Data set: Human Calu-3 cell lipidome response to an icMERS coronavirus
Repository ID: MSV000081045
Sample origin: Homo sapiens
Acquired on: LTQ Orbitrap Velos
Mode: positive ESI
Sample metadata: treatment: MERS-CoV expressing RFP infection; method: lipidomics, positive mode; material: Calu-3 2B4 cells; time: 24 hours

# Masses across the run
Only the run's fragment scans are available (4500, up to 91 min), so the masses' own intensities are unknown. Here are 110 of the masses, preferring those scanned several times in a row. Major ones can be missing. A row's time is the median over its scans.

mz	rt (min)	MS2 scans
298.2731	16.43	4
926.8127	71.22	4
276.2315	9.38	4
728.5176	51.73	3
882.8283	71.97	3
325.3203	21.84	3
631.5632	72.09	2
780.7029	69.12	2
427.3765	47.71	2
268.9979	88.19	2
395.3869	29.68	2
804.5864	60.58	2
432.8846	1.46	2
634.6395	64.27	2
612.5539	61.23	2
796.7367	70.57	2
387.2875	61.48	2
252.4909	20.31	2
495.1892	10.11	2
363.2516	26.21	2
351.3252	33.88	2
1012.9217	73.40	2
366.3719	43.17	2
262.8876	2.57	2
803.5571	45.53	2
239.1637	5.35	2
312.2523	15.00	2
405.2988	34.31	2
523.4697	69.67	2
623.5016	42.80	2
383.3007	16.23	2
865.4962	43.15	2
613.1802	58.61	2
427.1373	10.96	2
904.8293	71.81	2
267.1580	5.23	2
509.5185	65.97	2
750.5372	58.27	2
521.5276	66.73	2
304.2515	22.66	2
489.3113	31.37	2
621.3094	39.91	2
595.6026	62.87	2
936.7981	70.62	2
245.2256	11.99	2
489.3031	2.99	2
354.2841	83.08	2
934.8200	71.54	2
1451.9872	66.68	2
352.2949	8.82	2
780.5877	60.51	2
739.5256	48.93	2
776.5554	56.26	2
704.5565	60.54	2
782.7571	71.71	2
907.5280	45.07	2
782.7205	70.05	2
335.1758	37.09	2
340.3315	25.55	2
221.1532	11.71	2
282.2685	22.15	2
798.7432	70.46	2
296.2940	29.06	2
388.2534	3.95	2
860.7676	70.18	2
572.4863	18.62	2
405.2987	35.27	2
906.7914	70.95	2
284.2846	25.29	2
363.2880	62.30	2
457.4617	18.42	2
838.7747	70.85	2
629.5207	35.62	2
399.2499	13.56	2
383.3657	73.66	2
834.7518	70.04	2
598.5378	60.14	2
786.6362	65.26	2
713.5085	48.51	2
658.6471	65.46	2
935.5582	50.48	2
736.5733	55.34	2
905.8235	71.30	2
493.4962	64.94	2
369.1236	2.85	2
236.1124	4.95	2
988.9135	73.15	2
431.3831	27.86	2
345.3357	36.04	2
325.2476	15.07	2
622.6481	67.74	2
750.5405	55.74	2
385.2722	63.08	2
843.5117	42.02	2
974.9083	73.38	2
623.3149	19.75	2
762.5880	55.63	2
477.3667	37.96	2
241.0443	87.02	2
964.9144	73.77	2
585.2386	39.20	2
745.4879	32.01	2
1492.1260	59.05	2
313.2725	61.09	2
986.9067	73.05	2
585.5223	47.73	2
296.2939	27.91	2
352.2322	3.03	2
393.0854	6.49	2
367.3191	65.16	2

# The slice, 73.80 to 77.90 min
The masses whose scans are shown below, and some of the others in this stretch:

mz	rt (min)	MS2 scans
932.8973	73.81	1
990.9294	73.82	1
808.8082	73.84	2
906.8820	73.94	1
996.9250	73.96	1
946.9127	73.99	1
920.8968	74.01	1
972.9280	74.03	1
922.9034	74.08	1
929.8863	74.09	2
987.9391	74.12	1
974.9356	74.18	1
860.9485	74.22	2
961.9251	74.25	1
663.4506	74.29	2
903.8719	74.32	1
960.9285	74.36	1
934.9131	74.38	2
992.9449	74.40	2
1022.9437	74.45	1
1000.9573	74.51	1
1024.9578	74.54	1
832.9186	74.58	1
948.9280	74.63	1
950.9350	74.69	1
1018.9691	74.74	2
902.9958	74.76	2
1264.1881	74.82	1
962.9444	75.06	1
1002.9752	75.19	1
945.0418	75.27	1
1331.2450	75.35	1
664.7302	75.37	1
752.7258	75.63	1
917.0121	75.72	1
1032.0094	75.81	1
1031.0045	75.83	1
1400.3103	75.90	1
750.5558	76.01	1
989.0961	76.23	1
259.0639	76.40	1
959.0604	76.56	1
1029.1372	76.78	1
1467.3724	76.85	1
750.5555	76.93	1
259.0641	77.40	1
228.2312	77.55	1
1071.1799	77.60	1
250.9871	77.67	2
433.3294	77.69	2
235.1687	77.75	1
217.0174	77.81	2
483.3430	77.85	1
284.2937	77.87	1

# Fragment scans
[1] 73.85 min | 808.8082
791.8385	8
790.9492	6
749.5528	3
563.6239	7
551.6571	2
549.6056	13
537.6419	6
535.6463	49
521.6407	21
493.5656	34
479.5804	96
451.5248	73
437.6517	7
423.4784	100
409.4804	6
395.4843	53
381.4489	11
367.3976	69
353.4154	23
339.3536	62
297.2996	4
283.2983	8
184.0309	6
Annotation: Ion formula probably C52H106NO4+. This scan alone may not settle the call.

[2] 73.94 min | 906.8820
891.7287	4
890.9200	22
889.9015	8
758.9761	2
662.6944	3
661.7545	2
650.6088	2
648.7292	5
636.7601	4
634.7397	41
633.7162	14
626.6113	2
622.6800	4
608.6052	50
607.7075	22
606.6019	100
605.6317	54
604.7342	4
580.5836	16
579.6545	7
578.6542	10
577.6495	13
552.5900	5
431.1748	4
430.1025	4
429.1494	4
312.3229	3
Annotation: Ion formula probably C58H116NO5+. This scan alone may not settle the call.

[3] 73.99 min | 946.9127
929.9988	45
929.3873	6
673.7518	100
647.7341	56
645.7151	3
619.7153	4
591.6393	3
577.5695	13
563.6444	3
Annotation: Ion formula probably C61H120NO5+. This scan alone may not settle the call.

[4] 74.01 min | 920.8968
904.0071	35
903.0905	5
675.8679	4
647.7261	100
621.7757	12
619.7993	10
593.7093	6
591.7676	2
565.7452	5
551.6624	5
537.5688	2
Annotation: Ion formula probably C59H118NO5+. This scan alone may not settle the call. (p = 0.70)

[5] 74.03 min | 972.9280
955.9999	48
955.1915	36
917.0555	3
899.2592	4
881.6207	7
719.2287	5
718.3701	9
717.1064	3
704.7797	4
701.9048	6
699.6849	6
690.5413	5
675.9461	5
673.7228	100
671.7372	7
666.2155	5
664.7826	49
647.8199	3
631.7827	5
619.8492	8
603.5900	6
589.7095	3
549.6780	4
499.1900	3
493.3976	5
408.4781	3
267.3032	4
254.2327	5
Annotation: Ion formula probably C63H122NO5+.

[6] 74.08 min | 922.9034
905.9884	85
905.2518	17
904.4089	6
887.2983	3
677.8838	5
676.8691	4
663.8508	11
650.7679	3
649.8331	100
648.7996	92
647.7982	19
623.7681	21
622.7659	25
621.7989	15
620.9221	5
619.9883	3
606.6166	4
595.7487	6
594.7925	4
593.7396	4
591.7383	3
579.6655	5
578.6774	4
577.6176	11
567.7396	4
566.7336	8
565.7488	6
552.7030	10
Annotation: Ion formula probably C59H118NO5+. The selected precursor is its M+2 isotope peak.

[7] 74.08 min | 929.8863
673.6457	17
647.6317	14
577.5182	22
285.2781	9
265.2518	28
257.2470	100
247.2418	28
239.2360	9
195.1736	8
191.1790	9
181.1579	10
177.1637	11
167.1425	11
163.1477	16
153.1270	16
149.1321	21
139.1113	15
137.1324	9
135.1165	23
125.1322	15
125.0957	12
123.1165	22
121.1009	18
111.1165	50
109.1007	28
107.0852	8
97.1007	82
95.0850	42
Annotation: Ion C61H117O5+, likely [M+H]+ of C61H116O5; structure open. (p = 0.81).
Assigned peaks:
95.0850 = C7H11+
97.1007 = C7H13+
107.0852 = C8H11+
109.1007 = C8H13+
111.1165 = C8H15+
121.1009 = C9H13+
123.1165 = C9H15+
125.0957 = C8H13O+
125.1322 = C9H17+
135.1165 = C10H15+
137.1324 = C10H17+
139.1113 = C9H15O+
149.1321 = C11H17+
153.1270 = C10H17O+
163.1477 = C12H19+
167.1425 = C11H19O+
177.1637 = C13H21+
181.1579 = C12H21O+
191.1790 = C14H23+
195.1736 = C13H23O+
239.2360 = C16H31O+
247.2418 = C18H31+
257.2470 = C16H33O2+
265.2518 = C18H33O+
285.2781 = C18H37O2+
577.5182 = C37H69O4+
647.6317 = C43H83O3+
673.6457 = C45H85O3+

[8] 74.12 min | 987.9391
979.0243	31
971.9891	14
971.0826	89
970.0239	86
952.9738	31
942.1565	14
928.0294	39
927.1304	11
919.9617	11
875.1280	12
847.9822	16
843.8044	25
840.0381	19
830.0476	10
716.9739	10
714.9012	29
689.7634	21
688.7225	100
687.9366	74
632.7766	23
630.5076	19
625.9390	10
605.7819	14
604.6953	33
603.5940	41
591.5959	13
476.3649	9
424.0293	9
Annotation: Ion formula probably C63H123N2O5+. This ion alone may not settle the call.

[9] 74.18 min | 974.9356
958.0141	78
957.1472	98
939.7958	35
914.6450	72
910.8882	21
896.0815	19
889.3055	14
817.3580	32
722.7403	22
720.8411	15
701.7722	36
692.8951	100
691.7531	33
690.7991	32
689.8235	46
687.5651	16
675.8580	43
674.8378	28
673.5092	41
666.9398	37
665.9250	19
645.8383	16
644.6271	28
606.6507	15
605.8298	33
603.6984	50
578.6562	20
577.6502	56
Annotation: Ion formula probably C63H122NO5+. The selected precursor is its M+2 isotope peak.

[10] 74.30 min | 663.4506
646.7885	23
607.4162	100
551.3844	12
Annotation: Ion formula C42H64O4P+; adduct and structure open. This scan alone may not settle the call. Some main peaks are unassigned, so the spectrum may be mixed.

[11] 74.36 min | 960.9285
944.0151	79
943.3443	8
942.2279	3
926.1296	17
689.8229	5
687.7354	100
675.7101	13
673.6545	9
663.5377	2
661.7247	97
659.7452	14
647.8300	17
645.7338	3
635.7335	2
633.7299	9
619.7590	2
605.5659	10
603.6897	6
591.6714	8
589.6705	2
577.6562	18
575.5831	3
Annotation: Ion formula probably C62H122NO5+.

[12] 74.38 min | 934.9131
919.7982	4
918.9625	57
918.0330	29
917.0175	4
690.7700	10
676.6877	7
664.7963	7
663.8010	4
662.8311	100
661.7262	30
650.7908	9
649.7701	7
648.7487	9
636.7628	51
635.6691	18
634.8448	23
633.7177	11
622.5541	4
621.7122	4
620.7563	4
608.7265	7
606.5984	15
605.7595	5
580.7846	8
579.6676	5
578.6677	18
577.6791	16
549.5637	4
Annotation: Ion formula probably C60H120NO5+. This scan alone may not settle the call.

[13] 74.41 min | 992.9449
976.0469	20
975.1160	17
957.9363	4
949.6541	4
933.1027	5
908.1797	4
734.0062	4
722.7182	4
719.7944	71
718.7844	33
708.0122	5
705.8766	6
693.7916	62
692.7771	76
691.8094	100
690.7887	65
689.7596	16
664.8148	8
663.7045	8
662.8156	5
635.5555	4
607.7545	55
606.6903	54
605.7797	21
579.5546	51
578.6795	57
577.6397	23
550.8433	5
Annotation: Ion formula probably C63H124NO6+. The selected precursor is its M+2 isotope peak.

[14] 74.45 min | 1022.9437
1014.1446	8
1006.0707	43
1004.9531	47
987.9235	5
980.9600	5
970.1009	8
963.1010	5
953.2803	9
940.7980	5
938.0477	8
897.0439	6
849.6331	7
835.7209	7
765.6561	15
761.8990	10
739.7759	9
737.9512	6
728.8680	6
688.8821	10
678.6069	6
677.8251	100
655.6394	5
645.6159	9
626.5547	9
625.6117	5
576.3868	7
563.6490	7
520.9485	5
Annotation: Ion formula probably C65H125NNaO5+. This ion alone may not settle the call.

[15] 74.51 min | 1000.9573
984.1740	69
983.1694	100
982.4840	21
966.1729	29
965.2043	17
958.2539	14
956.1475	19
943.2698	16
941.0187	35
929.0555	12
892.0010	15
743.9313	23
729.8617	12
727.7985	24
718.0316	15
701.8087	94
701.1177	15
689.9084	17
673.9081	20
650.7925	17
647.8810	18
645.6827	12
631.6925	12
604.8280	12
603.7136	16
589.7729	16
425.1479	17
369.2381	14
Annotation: Ion formula probably C65H126NO5+. This scan alone may not settle the call.

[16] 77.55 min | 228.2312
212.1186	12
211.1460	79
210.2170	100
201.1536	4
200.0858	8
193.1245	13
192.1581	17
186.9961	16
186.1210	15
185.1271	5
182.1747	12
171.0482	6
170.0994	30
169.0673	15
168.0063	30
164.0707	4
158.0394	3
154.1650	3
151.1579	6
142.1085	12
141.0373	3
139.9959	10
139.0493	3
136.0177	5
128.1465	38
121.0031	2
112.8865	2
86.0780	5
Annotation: Ion formula probably C14H30NO+.

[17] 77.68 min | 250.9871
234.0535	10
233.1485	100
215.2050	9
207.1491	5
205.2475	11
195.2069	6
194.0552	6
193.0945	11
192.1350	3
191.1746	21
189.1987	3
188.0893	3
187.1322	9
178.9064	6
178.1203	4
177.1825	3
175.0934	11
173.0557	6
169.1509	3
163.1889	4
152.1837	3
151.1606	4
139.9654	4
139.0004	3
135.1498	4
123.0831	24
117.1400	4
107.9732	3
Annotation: Reads as inorganic or metal-containing ion. This scan alone may not settle the call. (p = 0.78)

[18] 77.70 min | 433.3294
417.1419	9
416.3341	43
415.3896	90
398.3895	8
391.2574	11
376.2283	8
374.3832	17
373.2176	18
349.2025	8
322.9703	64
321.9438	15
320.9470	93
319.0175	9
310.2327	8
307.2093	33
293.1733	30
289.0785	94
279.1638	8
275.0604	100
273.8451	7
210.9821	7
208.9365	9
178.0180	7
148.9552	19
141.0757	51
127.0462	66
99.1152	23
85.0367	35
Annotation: Ion formula probably C27H45O4+. Some main peaks are unassigned, so the spectrum may be mixed.

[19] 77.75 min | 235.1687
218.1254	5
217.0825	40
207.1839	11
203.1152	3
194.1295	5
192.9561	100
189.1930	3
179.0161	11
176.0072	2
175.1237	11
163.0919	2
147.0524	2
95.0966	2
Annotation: Ion formula probably C15H23O2+. This scan alone may not settle the call. Some main peaks are unassigned, so the spectrum may be mixed.

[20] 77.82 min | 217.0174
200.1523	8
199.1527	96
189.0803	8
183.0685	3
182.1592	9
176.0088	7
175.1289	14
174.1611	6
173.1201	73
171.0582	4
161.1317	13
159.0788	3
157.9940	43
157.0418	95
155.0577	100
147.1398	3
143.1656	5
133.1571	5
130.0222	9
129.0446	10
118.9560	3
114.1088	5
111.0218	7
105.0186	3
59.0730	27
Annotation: Small ions: 129.0446 C8H5N2+.

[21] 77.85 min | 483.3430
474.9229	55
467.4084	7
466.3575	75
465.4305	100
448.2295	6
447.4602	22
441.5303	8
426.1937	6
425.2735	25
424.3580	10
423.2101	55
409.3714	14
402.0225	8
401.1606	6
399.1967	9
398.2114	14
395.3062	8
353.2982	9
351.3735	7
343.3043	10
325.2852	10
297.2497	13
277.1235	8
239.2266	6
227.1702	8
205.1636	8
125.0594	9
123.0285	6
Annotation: Ion formula probably C29H48NaO4+. This ion alone may not settle the call.

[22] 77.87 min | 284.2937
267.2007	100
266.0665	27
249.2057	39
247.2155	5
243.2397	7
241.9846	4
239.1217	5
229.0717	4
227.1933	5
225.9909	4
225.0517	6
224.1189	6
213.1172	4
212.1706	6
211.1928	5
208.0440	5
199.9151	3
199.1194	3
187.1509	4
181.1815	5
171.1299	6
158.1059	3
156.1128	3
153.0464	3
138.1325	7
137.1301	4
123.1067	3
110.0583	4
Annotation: Ion formula probably C18H38NO+.

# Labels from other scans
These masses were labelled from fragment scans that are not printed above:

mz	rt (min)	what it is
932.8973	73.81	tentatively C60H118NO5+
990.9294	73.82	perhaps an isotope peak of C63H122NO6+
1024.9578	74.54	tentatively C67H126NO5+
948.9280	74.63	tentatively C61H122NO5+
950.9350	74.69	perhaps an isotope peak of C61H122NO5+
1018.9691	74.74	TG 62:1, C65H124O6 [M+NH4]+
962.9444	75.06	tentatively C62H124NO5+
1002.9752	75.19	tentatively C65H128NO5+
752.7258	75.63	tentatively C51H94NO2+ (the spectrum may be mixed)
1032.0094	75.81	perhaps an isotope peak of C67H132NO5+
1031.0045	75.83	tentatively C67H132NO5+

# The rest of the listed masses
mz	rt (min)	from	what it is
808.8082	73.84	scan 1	tentatively C52H106NO4+
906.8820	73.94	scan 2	tentatively C58H116NO5+
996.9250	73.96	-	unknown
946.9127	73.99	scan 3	tentatively C61H120NO5+
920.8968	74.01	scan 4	tentatively C59H118NO5+
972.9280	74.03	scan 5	tentatively C63H122NO5+
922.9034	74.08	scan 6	perhaps an isotope peak of C59H118NO5+
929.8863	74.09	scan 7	probably C61H116O5 [M+H]+
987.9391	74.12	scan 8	tentatively C63H123N2O5+
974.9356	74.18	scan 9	perhaps an isotope peak of C63H122NO5+
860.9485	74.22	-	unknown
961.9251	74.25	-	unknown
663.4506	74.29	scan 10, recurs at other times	probably C42H64O4P+ (the spectrum may be mixed) (perhaps background, or a peak's tail)
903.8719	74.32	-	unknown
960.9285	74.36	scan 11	tentatively C62H122NO5+
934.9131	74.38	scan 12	tentatively C60H120NO5+
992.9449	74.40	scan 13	perhaps an isotope peak of C63H124NO6+
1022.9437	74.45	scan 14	tentatively C65H125NNaO5+
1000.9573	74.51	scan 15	tentatively C65H126NO5+
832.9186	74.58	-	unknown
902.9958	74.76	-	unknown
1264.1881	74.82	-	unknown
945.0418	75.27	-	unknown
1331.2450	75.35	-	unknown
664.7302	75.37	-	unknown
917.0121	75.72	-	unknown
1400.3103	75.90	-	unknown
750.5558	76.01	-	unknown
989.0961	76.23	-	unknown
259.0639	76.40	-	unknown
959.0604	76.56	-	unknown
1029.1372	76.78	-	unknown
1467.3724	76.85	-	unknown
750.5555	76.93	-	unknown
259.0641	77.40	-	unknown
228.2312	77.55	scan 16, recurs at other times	tentatively C14H30NO+ (perhaps background, or a peak's tail)
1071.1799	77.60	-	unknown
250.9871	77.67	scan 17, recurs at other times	probably an inorganic or metal-containing ion (perhaps background, or a peak's tail)
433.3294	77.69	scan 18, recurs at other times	tentatively C27H45O4+ (the spectrum may be mixed) (perhaps background, or a peak's tail)
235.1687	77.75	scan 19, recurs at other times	tentatively C15H23O2+ (the spectrum may be mixed) (perhaps background, or a peak's tail)
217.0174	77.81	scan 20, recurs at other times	unknown (perhaps background, or a peak's tail)
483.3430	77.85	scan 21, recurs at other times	tentatively C29H48NaO4+ (perhaps background, or a peak's tail)
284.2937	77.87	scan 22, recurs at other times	tentatively C18H38NO+ (perhaps background, or a peak's tail)